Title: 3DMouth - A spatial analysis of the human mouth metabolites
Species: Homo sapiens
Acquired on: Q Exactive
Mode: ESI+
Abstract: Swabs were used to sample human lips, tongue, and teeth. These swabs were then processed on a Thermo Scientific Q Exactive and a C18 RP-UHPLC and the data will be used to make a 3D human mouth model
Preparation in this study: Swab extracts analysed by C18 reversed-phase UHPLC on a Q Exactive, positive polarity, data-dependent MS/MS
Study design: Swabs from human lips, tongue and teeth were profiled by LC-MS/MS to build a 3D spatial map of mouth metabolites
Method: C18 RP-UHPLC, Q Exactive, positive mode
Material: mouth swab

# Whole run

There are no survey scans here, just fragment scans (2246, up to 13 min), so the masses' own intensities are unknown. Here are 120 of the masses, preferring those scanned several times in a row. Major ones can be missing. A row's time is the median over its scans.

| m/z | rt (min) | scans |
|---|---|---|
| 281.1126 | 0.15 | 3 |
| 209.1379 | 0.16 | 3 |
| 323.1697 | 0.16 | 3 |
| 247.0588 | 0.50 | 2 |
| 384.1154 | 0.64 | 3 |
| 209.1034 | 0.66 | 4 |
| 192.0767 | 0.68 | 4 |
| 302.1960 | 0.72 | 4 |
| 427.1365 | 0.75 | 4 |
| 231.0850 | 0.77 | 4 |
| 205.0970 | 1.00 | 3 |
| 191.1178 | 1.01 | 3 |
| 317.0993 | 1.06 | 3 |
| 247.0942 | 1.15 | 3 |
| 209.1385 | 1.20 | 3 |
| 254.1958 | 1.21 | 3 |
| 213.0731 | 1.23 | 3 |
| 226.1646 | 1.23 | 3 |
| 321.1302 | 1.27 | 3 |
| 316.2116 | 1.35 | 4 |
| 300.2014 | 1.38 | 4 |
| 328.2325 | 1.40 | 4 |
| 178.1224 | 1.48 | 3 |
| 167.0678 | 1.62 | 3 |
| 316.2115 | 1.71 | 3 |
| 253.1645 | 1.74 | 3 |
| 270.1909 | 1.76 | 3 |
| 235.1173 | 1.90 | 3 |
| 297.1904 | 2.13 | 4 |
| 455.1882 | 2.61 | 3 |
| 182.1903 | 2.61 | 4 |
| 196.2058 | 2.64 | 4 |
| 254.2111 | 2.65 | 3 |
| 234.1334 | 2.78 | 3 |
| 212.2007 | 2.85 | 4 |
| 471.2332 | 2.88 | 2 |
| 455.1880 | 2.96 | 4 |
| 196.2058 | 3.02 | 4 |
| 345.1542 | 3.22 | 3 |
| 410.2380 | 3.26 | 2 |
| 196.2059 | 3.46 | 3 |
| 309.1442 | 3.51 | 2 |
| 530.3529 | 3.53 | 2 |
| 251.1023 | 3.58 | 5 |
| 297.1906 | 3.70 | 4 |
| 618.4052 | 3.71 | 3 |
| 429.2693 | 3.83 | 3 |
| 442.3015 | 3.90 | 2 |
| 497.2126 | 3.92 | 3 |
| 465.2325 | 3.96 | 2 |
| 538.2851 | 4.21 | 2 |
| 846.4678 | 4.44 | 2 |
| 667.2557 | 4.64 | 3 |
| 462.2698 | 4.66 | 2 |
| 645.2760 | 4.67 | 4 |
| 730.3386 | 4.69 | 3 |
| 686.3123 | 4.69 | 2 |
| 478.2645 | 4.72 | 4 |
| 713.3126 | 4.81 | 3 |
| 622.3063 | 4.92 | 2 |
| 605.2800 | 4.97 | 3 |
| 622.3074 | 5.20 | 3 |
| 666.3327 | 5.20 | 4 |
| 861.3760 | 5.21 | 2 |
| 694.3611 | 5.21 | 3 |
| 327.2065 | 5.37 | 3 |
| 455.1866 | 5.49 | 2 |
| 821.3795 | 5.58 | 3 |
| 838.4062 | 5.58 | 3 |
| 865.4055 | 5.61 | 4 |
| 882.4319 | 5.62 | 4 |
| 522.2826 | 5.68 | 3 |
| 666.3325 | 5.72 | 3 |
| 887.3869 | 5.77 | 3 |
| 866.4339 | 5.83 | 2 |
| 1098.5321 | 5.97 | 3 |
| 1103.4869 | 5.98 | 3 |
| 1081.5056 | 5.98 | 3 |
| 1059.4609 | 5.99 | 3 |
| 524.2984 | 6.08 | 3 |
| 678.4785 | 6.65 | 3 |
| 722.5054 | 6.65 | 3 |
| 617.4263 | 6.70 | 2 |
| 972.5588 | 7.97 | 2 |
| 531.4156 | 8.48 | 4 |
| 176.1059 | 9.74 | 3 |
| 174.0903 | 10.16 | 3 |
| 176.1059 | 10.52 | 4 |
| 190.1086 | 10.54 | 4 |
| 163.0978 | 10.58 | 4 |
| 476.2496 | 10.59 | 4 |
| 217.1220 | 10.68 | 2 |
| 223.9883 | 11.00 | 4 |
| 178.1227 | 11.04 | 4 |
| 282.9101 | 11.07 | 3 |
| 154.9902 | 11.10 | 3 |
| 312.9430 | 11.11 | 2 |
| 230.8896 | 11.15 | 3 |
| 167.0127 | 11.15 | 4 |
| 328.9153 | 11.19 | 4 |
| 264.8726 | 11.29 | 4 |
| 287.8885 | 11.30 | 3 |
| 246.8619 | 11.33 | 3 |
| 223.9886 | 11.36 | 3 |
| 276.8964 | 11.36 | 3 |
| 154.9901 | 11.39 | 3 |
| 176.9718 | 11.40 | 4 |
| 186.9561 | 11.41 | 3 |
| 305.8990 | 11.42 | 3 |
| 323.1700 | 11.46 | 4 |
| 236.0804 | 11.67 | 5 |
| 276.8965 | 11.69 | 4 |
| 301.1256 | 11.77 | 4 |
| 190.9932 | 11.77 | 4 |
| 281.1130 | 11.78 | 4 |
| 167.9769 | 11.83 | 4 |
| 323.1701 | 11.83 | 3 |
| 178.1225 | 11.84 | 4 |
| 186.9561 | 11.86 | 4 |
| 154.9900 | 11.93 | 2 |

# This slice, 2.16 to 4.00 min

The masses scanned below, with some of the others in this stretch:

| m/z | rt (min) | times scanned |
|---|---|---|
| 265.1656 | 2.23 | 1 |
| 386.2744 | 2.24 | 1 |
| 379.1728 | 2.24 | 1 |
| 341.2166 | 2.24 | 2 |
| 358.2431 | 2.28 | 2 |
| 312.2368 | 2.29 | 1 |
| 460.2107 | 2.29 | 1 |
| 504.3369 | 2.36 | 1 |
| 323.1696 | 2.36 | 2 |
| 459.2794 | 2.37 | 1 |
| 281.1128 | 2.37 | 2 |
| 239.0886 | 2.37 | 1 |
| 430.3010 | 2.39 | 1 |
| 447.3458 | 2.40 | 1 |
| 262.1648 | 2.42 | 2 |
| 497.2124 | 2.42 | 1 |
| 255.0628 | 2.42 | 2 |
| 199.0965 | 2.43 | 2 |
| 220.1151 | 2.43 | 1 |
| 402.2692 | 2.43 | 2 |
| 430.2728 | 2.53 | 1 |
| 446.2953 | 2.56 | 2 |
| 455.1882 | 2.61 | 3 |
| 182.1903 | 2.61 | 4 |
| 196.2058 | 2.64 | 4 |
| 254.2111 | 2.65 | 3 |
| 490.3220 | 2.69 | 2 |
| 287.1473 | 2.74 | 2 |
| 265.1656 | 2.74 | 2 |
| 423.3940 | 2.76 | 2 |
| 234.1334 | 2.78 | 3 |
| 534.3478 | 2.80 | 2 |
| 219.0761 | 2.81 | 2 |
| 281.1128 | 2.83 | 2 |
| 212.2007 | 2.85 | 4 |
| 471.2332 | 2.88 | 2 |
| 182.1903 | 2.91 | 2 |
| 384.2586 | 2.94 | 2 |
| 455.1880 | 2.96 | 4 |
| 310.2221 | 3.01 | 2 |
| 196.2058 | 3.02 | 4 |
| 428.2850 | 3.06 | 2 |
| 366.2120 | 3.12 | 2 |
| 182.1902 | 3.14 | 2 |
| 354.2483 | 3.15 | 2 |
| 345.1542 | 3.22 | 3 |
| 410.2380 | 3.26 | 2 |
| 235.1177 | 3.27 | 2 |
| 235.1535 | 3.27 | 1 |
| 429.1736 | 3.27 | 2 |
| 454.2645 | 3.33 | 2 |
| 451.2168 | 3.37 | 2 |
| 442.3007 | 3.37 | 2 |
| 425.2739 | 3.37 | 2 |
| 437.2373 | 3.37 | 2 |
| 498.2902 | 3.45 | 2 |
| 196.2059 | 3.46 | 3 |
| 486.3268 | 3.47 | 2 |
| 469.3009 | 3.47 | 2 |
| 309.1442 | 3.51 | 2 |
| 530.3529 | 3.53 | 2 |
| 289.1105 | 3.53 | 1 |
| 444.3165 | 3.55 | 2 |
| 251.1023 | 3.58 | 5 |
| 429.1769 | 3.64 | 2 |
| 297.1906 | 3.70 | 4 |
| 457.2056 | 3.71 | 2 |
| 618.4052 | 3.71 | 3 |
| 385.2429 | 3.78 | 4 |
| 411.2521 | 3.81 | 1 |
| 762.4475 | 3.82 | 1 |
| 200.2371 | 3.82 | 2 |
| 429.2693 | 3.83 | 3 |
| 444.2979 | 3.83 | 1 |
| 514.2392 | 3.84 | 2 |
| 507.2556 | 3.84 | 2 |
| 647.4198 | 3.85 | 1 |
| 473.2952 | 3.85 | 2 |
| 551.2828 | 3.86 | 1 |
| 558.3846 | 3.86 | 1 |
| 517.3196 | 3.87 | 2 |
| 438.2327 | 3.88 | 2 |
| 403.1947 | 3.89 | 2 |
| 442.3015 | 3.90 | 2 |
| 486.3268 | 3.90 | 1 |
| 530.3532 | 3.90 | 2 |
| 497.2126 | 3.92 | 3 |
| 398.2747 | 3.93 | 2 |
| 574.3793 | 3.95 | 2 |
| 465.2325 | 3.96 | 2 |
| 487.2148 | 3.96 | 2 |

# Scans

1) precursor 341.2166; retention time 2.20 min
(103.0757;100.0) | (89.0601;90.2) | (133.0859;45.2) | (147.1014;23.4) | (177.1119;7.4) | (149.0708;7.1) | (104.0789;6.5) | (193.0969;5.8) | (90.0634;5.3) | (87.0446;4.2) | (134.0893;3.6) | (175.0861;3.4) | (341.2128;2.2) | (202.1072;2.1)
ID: [M+H]+ of C15H32O8; a weak lead is COCCOCCOCCOCCOCCOCCOCCO or something close to it. Confidence 0.52. Class: Organooxygen compounds.
Chance of each structure for C15H32O8 [M+H]+: COCCOCCOCCOCCOCCOCCOCCO (0.41); not listed (0.59)

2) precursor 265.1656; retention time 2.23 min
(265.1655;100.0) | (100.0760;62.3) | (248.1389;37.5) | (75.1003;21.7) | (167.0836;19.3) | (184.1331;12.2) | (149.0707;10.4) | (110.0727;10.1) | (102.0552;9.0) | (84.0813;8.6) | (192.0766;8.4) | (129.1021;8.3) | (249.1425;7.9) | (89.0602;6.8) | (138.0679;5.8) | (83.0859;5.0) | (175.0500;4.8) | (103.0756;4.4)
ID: Losses from the precursor: NH3 to 248.1389. Assigned product ions: 248.1389 C13H18N3O2+, 100.0760 C5H10NO+. C13H21N4O2+; most likely C13H20N4O2 as [M+H]+. No structure assigned. Confidence 0.71. Class: Benzene and substituted derivatives.

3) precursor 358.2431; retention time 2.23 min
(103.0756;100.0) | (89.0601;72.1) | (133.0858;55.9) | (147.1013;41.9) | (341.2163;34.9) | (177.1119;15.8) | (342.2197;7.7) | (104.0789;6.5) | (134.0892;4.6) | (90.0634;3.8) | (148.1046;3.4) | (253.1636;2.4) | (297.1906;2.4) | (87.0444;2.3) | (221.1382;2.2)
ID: Losses from the precursor: NH3 to 341.2163. Peaks explained: 147.1013 C7H15O3+, 103.0756 C5H11O2+, 89.0601 C4H9O2+. Likely COCCOCCOCCOCCOCCOCCOCCO (C15H32O8, [M+NH4]+). Confidence 0.76. Class: Organooxygen compounds.
Chance of each structure for C15H32O8 [M+NH4]+: COCCOCCOCCOCCOCCOCCOCCO (0.76); not listed (0.24)

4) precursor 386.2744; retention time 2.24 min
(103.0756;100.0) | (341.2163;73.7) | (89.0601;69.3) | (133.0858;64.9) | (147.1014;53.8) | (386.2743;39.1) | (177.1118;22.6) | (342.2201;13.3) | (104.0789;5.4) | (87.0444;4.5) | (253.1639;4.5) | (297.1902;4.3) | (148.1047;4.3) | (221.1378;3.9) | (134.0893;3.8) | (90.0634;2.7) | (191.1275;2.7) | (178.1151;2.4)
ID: Losses from the precursor: C2H7N to 341.2163. Fragments: 341.2163 C15H33O8+, 147.1014 C7H15O3+, 103.0756 C5H11O2+, 89.0601 C4H9O2+. Ion formula probably C17H40NO8+. Confidence 0.59.

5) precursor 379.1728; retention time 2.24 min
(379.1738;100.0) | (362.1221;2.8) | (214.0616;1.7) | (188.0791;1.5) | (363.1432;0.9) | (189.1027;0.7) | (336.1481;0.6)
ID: Comes out with scan 3, and the two masses fit one molecule, C15H32O8, as [M+NH4]+ there and [M+K]+ here. That would make the ion C15H32KO8+.

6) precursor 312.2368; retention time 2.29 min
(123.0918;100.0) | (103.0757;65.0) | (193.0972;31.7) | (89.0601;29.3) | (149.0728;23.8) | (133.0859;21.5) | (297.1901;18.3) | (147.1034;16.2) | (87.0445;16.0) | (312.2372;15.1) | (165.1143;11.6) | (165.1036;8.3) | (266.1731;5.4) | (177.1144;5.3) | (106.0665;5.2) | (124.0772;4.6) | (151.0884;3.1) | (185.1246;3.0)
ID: Fragments with one fitting formula: 103.0757 C5H11O2+, 89.0601 C4H9O2+, 87.0445 C4H7O2+. Commonly read as 89.0601 (polyethylene glycol unit), though other structures fit. No confident formula. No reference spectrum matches.

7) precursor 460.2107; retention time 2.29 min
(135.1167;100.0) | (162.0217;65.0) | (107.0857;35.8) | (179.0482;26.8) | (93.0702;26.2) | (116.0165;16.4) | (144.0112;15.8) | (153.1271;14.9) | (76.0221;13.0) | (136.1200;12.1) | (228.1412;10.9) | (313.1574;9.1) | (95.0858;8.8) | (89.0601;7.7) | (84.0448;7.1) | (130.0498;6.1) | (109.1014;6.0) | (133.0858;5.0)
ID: C20H34N3O7S+; most likely C20H33N3O7S as [M+H]+. No structure assigned. Confidence 0.75. Class: Carboxylic acids and derivatives.

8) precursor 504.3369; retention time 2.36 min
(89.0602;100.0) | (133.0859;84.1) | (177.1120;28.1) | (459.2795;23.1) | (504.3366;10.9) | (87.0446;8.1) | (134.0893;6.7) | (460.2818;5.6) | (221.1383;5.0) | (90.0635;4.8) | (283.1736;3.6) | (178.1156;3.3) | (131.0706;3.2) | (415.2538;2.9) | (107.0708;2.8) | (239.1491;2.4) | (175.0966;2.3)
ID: Losses from the precursor: C2H7N to 459.2795. Peaks explained: 177.1120 C8H17O4+, 89.0602 C4H9O2+. [M+NH4]+ of C22H46O11; best candidate, uncertain: CCOCCOCCOCCOCCOCCOCCOCCOCCOCCOCCO. Confidence 0.64. Class: Organooxygen compounds.
Chance of each structure for C22H46O11 [M+NH4]+: CCOCCOCCOCCOCCOCCOCCOCCOCCOCCOCCO (0.64); OCCOCCOCCOCCOCCCCOCCOCCOCCOCCOCCO (0.03); not listed (0.33)

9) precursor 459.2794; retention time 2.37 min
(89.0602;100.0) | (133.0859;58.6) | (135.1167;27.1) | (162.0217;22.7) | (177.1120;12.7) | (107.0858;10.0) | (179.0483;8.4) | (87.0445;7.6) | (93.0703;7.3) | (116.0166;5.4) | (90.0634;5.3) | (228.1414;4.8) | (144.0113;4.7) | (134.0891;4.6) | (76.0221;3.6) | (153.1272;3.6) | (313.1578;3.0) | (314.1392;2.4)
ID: [M+H]+ of C20H42O11; best candidate, uncertain: decaethylene glycol, OCCOCCOCCOCCOCCOCCOCCOCCOCCOCCO. Confidence 0.69. Class: Organooxygen compounds.
Chance of each structure for C20H42O11 [M+H]+: decaethylene glycol, OCCOCCOCCOCCOCCOCCOCCOCCOCCOCCO (0.69); not listed (0.31)

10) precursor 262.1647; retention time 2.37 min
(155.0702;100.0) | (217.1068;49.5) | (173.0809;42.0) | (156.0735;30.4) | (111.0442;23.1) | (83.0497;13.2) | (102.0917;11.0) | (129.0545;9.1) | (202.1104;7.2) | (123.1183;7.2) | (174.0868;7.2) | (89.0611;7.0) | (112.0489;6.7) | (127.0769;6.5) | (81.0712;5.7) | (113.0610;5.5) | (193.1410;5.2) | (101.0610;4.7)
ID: Losses from the precursor: C2H7N to 217.1068. C12H24NO5+; most likely C12H23NO5 as [M+H]+. No structure assigned. A better scan would help confirm this. Confidence 0.81.

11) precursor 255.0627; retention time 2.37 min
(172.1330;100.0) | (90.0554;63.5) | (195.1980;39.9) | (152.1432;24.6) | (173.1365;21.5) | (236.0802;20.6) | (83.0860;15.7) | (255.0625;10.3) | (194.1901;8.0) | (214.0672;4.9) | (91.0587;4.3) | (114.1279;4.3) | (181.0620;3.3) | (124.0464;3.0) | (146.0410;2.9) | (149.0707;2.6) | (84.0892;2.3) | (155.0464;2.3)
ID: Composition C10H16KO5+; not identified further. This ion alone may not settle the call. Some main peaks are unassigned, so the spectrum may be mixed.

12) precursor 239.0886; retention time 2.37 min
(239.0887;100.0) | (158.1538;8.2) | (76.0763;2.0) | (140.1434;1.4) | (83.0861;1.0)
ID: Composition C10H16NaO5+; not identified further. This ion alone may not settle the call.

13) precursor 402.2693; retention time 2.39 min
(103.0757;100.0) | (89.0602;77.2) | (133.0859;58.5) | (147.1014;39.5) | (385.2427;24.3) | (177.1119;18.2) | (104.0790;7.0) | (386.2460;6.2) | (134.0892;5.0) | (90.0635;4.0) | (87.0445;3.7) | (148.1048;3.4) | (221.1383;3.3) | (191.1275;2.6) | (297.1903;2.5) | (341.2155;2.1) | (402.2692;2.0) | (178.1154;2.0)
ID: Losses from the precursor: NH3 to 385.2427. Likely COCCOCCOCCOCCOCCOCCOCCOCCO (C17H36O9, [M+NH4]+). Confidence 0.77. Class: Organooxygen compounds.
Chance of each structure for C17H36O9 [M+NH4]+: COCCOCCOCCOCCOCCOCCOCCOCCO (0.77); not listed (0.23)

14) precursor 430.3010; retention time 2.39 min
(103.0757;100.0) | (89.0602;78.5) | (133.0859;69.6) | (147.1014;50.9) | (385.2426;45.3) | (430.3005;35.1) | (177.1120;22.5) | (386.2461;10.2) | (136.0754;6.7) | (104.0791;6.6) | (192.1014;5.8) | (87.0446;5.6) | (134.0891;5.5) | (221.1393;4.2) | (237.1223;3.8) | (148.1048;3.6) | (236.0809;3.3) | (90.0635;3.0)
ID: Fragments with one fitting formula: 103.0757 C5H11O2+, 89.0602 C4H9O2+, 87.0446 C4H7O2+. Commonly read as 89.0602 (polyethylene glycol unit), though other structures fit. No confident formula. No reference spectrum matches.

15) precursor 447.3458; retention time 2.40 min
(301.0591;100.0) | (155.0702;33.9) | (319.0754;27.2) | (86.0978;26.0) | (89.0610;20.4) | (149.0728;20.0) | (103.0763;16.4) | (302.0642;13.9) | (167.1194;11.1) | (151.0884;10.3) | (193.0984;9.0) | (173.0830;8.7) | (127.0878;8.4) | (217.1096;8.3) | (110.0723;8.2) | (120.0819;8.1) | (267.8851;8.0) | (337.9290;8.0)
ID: Fragments with one fitting formula: 120.0819 C8H10N+, 103.0763 C5H11O2+. No confident formula. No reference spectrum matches.

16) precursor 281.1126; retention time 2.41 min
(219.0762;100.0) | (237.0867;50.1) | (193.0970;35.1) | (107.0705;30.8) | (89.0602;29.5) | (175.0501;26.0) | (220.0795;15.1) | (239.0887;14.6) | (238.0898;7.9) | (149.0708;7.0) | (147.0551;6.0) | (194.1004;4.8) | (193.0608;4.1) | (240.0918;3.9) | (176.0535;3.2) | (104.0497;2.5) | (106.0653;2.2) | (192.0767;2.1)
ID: Ion formula probably C13H17N2O5+. This ion alone may not settle the call. Confidence 0.57.

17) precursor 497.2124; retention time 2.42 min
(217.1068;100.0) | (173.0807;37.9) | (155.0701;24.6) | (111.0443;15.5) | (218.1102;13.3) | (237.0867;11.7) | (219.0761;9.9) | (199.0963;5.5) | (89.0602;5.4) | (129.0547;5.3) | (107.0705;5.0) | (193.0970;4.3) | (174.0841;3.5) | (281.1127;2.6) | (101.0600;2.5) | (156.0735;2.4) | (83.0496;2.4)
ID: Reads as magnesium adduct ion (MgC17H37N4O9S+). Confidence 0.82.

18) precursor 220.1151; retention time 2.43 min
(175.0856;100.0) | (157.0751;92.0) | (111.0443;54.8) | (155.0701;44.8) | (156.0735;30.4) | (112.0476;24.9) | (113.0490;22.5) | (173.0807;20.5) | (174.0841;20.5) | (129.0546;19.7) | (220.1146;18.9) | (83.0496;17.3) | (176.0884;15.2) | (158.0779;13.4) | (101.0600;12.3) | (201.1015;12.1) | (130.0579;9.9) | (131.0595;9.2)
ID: No confident formula. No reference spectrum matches.

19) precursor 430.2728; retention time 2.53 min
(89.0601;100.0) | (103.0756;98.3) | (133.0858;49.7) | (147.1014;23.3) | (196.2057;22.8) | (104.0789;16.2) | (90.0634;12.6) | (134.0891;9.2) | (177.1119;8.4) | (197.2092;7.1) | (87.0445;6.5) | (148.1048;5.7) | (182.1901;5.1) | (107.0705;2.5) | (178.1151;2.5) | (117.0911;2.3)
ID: Likely nonaethylene glycol monomethyl ether, COCCOCCOCCOCCOCCOCCOCCOCCOCCO (C19H40O10, [M+H]+). Confidence 0.72. Class: Organooxygen compounds. The selected precursor is its M+1 isotope peak.

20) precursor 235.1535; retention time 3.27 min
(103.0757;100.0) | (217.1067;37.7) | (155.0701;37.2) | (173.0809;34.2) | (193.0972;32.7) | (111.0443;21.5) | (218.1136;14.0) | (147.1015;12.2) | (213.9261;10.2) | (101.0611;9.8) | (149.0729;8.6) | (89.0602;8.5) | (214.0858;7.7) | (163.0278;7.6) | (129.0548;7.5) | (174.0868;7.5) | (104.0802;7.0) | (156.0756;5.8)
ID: Ion formula probably C11H23O5+. This ion alone may not settle the call. Confidence 0.58.

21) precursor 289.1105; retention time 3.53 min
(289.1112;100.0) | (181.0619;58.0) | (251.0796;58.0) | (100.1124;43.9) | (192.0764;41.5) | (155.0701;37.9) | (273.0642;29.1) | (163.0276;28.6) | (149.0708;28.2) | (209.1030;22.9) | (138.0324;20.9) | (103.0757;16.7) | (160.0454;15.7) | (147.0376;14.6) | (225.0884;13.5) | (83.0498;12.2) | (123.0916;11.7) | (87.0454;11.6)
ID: Fragments with one fitting formula: 123.0916 C7H11N2+, 103.0757 C5H11O2+, 83.0498 C5H7O+. No confident formula. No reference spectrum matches.

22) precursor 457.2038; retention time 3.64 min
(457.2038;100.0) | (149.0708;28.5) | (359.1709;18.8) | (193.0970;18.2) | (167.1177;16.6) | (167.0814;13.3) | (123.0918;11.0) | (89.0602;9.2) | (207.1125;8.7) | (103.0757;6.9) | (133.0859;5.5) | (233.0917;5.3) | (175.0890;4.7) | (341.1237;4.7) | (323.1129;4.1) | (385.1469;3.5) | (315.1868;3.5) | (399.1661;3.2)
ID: Composition C20H34NaO10+; not identified further. This ion alone may not settle the call.

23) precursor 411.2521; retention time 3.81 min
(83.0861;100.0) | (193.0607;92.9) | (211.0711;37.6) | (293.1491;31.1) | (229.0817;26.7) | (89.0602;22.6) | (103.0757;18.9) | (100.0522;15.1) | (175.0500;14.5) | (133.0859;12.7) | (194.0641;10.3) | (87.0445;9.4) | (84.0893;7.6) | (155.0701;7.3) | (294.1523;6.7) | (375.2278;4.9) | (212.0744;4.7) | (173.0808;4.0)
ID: Fragments with one fitting formula: 103.0757 C5H11O2+, 89.0602 C4H9O2+, 87.0445 C4H7O2+, 83.0861 C6H11+. Commonly read as 89.0602 (polyethylene glycol unit), though other structures fit. No confident formula. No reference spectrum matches.

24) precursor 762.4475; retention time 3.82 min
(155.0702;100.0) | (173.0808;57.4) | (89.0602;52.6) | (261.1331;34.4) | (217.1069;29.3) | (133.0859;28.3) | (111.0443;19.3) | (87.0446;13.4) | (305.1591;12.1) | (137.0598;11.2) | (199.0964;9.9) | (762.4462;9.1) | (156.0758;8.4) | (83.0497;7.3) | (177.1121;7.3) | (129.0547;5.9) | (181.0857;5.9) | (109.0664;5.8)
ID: Ion formula probably C34H68NO17+. This ion alone may not settle the call. Confidence 0.58.

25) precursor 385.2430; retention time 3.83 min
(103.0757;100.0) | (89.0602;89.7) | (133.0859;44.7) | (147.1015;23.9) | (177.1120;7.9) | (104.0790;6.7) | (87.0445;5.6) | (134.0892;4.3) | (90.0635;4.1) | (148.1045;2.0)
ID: [M+H]+ of C17H36O9; best candidate, uncertain: COCCOCCOCCOCCOCCOCCOCCOCCO. Confidence 0.53. Class: Organooxygen compounds.
Chance of each structure for C17H36O9 [M+H]+: COCCOCCOCCOCCOCCOCCOCCOCCO (0.53); not listed (0.47)

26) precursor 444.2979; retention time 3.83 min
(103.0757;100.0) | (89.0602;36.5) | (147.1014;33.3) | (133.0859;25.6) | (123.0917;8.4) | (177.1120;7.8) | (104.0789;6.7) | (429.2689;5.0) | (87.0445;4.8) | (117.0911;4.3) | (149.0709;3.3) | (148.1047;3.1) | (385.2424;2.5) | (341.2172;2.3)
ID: Ion formula probably C20H44NO9+. The selected precursor is its M+2 isotope peak. Confidence 0.52.

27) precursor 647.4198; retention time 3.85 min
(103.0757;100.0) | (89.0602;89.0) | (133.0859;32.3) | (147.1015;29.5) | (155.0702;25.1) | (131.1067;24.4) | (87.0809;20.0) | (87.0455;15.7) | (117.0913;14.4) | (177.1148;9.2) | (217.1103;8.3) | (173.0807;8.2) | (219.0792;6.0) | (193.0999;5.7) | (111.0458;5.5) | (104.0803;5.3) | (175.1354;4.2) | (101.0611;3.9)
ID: Ion formula probably C30H63O14+. Confidence 0.55.
Chance of each structure for C30H62O14 [M+H]+: CCCOCCOCCOCCOCCOCCOCCOCCOCCOCCOCCOCCOCCOCCOC (0.08); COCCOCCOCCOCCOCCOCCOCCOCCOCCOCCOCCOCCOCCOC(C)C (in silico) (0.04); not listed (0.88)

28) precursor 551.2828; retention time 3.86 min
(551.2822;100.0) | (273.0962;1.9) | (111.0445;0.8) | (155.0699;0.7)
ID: C24H48KO11+; most likely C24H48O11 as [M+K]+. No structure assigned. This ion alone may not settle the call. Confidence 0.85.

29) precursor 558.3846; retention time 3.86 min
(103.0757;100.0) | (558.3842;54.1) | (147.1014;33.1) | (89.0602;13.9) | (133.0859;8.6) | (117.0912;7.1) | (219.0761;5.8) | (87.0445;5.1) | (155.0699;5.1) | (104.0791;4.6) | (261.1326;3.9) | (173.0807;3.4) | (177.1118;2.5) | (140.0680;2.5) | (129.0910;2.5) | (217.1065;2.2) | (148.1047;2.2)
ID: C26H56NO11+; most likely C26H52O11 as [M+NH4]+. No structure assigned. Confidence 0.86.
Chance of each structure: COCCOCCOCCOCCOCCOCCOCCOCCOCCCCC(=O)OC(C)(C)C as [M+NH4]+ (in silico) (0.08); CCCNCCOCCOCCOCCOCCOCCOCCOCCOCCOCCOCCOC as [M+H]+ (0.07); COCCOCCOCCOCCOCCOCCOCCOCCOC(C)C(=O)OC(C)CC(C)C as [M+NH4]+ (0.03); not listed (0.82)

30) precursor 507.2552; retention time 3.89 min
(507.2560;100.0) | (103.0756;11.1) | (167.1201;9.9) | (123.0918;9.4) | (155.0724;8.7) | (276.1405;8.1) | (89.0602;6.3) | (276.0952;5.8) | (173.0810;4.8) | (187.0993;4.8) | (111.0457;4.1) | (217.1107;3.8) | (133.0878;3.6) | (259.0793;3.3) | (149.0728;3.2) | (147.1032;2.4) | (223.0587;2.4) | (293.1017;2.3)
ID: Composition C22H44KO10+; not identified further. This ion alone may not settle the call.

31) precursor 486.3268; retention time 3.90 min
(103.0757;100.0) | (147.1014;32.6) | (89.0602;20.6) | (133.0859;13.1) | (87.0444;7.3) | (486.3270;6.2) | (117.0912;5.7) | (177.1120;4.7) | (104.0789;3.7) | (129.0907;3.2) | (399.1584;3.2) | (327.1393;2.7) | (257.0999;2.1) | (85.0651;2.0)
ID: [M+NH4]+ of C22H44O10; best candidate, uncertain: C=CCOCCOCCOCCOCCOCCOCCOCCOCCOCCOC. Confidence 0.60. Class: Organooxygen compounds.
Chance of each structure for C22H44O10 [M+NH4]+: C=CCOCCOCCOCCOCCOCCOCCOCCOCCOCCOC (0.60); not listed (0.40)

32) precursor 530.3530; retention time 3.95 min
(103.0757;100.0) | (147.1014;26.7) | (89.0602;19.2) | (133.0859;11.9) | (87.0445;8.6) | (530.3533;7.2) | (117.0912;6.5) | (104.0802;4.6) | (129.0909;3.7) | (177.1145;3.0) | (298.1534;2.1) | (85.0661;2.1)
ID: Appears at about the same time as scan 28, and together they fit one molecule, C24H48O11, as [M+K]+ there and [M+NH4]+ here. [M+NH4]+ of C24H48O11; best candidate, uncertain: C=CCOCCOCCOCCOCCOCCOCCOCCOCCOCCOCCOC. Confidence 0.55. Class: Organooxygen compounds.
Chance of each structure for C24H48O11 [M+NH4]+: C=CCOCCOCCOCCOCCOCCOCCOCCOCCOCCOCCOC (0.55); C=COCCCOCCOCCOCCOCCOCCOCCOCCOCCOCCOC (0.03); not listed (0.42)

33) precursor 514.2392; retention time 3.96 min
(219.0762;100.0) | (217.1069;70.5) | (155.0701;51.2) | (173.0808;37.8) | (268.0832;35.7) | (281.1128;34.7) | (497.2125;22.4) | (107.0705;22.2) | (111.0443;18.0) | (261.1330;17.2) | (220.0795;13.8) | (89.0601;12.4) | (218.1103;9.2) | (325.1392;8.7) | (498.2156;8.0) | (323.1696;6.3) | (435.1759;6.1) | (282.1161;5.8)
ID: Losses from the precursor: NH3 to 497.2125. Peaks explained: 268.0832 C12H14NO6+, 219.0762 C11H11N2O3+, 217.1069 C10H17O5+. Ion formula probably C23H36N3O10+. Confidence 0.53.

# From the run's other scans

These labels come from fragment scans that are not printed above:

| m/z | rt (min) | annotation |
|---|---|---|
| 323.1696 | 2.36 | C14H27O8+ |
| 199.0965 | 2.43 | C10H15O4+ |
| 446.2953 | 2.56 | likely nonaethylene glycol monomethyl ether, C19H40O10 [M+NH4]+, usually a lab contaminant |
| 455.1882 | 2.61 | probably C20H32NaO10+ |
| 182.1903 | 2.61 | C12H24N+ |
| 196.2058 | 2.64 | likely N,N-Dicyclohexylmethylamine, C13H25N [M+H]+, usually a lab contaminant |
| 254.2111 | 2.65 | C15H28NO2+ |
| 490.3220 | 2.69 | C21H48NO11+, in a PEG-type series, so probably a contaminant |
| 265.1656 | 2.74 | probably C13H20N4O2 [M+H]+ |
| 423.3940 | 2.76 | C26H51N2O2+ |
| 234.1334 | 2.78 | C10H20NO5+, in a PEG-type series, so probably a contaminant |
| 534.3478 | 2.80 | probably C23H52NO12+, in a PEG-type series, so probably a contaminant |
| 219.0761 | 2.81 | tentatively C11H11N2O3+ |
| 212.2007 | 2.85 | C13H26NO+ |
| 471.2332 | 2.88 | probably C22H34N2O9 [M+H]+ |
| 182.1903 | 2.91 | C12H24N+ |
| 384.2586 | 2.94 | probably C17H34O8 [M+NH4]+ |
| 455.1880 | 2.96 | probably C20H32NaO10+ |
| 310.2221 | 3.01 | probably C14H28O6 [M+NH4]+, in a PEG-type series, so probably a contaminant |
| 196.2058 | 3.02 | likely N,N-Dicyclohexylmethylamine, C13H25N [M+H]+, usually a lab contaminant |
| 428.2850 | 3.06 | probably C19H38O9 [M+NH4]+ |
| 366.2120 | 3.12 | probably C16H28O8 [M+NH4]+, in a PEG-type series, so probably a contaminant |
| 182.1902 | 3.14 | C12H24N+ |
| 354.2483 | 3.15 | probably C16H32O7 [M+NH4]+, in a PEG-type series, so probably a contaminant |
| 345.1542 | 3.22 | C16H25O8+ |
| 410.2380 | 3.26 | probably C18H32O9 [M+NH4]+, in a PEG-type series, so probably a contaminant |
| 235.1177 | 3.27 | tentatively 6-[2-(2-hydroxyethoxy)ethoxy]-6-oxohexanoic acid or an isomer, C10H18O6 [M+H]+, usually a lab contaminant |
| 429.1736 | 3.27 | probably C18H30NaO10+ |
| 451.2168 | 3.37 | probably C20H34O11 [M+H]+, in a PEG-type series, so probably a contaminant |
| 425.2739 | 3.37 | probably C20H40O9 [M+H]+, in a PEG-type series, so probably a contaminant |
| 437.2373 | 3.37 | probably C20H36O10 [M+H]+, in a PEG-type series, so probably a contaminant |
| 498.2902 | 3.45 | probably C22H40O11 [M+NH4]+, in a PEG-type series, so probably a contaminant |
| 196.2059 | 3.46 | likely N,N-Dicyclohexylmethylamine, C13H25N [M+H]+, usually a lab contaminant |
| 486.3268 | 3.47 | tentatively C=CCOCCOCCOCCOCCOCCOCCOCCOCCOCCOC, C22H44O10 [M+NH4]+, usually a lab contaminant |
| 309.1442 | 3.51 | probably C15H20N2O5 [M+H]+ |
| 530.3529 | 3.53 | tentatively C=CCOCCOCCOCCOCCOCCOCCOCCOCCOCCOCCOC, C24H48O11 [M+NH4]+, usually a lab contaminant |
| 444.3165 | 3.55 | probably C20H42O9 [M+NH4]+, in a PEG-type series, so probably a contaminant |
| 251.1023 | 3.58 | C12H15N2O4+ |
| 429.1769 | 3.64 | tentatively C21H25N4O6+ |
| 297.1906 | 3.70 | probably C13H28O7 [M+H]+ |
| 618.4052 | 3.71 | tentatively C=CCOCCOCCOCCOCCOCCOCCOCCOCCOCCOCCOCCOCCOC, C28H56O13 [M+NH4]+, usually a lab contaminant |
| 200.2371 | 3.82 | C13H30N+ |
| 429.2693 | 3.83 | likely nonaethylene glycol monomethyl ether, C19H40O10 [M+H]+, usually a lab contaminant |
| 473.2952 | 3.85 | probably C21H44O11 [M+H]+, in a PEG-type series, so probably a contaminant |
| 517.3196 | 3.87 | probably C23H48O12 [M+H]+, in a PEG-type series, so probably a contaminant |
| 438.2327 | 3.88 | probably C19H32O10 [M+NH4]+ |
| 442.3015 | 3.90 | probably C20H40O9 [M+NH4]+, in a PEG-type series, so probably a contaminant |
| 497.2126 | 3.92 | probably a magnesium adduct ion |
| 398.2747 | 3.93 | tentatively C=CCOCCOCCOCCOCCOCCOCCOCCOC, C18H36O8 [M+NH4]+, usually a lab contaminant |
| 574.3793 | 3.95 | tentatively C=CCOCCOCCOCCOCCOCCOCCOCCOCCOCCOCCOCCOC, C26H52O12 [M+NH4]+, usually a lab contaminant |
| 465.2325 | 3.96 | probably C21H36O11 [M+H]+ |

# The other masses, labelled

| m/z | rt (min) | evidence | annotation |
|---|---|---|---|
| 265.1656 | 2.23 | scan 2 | probably C13H20N4O2 [M+H]+ |
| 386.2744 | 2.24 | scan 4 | tentatively C17H40NO8+, in a PEG-type series, so probably a contaminant |
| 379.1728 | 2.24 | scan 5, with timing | probably [M+K]+ of the molecule that gives 358.2431 (likely COCCOCCOCCOCCOCCOCCOCCO), usually a lab contaminant |
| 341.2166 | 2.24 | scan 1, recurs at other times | tentatively COCCOCCOCCOCCOCCOCCOCCO or an isomer, C15H32O8 [M+H]+, usually a lab contaminant (perhaps background, or a peak's tail) |
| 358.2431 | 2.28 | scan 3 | likely COCCOCCOCCOCCOCCOCCOCCO, C15H32O8 [M+NH4]+, usually a lab contaminant |
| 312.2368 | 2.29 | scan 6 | unknown |
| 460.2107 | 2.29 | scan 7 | probably C20H33N3O7S [M+H]+ |
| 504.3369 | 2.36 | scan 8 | tentatively CCOCCOCCOCCOCCOCCOCCOCCOCCOCCOCCO, C22H46O11 [M+NH4]+, usually a lab contaminant |
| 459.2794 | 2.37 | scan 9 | tentatively decaethylene glycol, C20H42O11 [M+H]+, usually a lab contaminant |
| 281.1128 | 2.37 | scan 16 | tentatively C13H17N2O5+ |
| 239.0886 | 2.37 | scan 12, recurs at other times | probably C10H16NaO5+ (perhaps background, or a peak's tail) |
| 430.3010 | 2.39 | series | likely an ethoxylated polymer, one of a series 44.026 Da apart in neutral mass |
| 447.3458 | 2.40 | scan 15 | unknown |
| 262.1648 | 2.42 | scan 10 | probably C12H23NO5 [M+H]+, in a PEG-type series, so probably a contaminant |
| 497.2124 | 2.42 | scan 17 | probably a magnesium adduct ion |
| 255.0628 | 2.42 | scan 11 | probably C10H16KO5+ (the spectrum may be mixed) |
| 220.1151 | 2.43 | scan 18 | unknown |
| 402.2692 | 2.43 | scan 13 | likely COCCOCCOCCOCCOCCOCCOCCOCCO, C17H36O9 [M+NH4]+, usually a lab contaminant |
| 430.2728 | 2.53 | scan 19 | perhaps an isotope peak of C19H41O10+ |
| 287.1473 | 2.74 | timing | probably [M+Na]+ of the molecule that gives 265.1656 (C13H20N4O2) |
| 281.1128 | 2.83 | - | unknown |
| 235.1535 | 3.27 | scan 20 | tentatively C11H23O5+ |
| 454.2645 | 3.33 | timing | probably [M+NH4]+ of the molecule that gives 437.2373 (C20H36O10), in a PEG-type series, so probably a contaminant |
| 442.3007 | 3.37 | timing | probably [M+NH4]+ of the molecule that gives 425.2739 (C20H40O9), in a PEG-type series, so probably a contaminant |
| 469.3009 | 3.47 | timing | probably [M+H]+ of the molecule that gives 486.3268 (tentatively C=CCOCCOCCOCCOCCOCCOCCOCCOCCOCCOC), usually a lab contaminant |
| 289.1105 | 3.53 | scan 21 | unknown |
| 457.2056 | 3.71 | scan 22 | probably C20H34NaO10+ |
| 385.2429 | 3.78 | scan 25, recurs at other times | tentatively COCCOCCOCCOCCOCCOCCOCCOCCO, C17H36O9 [M+H]+, usually a lab contaminant (perhaps background, or a peak's tail) |
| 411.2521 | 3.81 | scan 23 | unknown |
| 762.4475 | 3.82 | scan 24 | tentatively C34H68NO17+, in a PEG-type series, so probably a contaminant |
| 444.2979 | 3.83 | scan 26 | perhaps an isotope peak of C20H44NO9+ |
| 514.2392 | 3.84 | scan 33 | tentatively C23H36N3O10+ |
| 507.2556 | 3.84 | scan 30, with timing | probably [M+K]+ of the molecule that gives 486.3268 (tentatively C=CCOCCOCCOCCOCCOCCOCCOCCOCCOCCOC), usually a lab contaminant |
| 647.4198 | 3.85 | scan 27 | tentatively C30H63O14+ |
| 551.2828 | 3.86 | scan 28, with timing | probably [M+K]+ of the molecule that gives 530.3532 (tentatively C=CCOCCOCCOCCOCCOCCOCCOCCOCCOCCOCCOC), usually a lab contaminant |
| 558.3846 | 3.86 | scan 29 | probably C26H52O11 [M+NH4]+, in a PEG-type series, so probably a contaminant |
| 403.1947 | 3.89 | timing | probably [M+H-H2O]+ of the molecule that gives 438.2327 (C19H32O10) |
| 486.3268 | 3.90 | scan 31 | tentatively C=CCOCCOCCOCCOCCOCCOCCOCCOCCOCCOC, C22H44O10 [M+NH4]+, usually a lab contaminant |
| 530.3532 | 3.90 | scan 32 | tentatively C=CCOCCOCCOCCOCCOCCOCCOCCOCCOCCOCCOC, C24H48O11 [M+NH4]+, usually a lab contaminant |
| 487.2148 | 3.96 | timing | probably [M+Na]+ of the molecule that gives 465.2325 (C21H36O11) |

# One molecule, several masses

- At 2.28 min, 2 masses probably come from one molecule, likely COCCOCCOCCOCCOCCOCCOCCO (C15H32O8), usually a lab contaminant: 358.2431 [M+NH4]+ and 379.1728 [M+K]+.
- At 2.74 min, 2 masses probably come from one molecule, C13H20N4O2: 265.1656 [M+H]+ and 287.1473 [M+Na]+.
- At 3.37 min, 2 masses probably come from one molecule, C20H40O9, in a PEG-type series, so probably a contaminant: 425.2739 [M+H]+ and 442.3007 [M+NH4]+.
- At 3.37 min, 2 masses probably come from one molecule, C20H36O10, in a PEG-type series, so probably a contaminant: 437.2373 [M+H]+ and 454.2645 [M+NH4]+.
- At 3.47 min, 2 masses probably come from one molecule, tentatively C=CCOCCOCCOCCOCCOCCOCCOCCOCCOCCOC (C22H44O10), usually a lab contaminant: 486.3268 [M+NH4]+ and 469.3009 [M+H]+.
- At 3.88 min, 2 masses probably come from one molecule, C19H32O10: 438.2327 [M+NH4]+ and 403.1947 [M+H-H2O]+.
- At 3.90 min, 2 masses probably come from one molecule, tentatively C=CCOCCOCCOCCOCCOCCOCCOCCOCCOCCOC (C22H44O10), usually a lab contaminant: 486.3268 [M+NH4]+ and 507.2556 [M+K]+.
- At 3.90 min, 2 masses probably come from one molecule, tentatively C=CCOCCOCCOCCOCCOCCOCCOCCOCCOCCOCCOC (C24H48O11), usually a lab contaminant: 530.3532 [M+NH4]+ and 551.2828 [M+K]+.
- At 3.96 min, 2 masses probably come from one molecule, C21H36O11: 465.2325 [M+H]+ and 487.2148 [M+Na]+.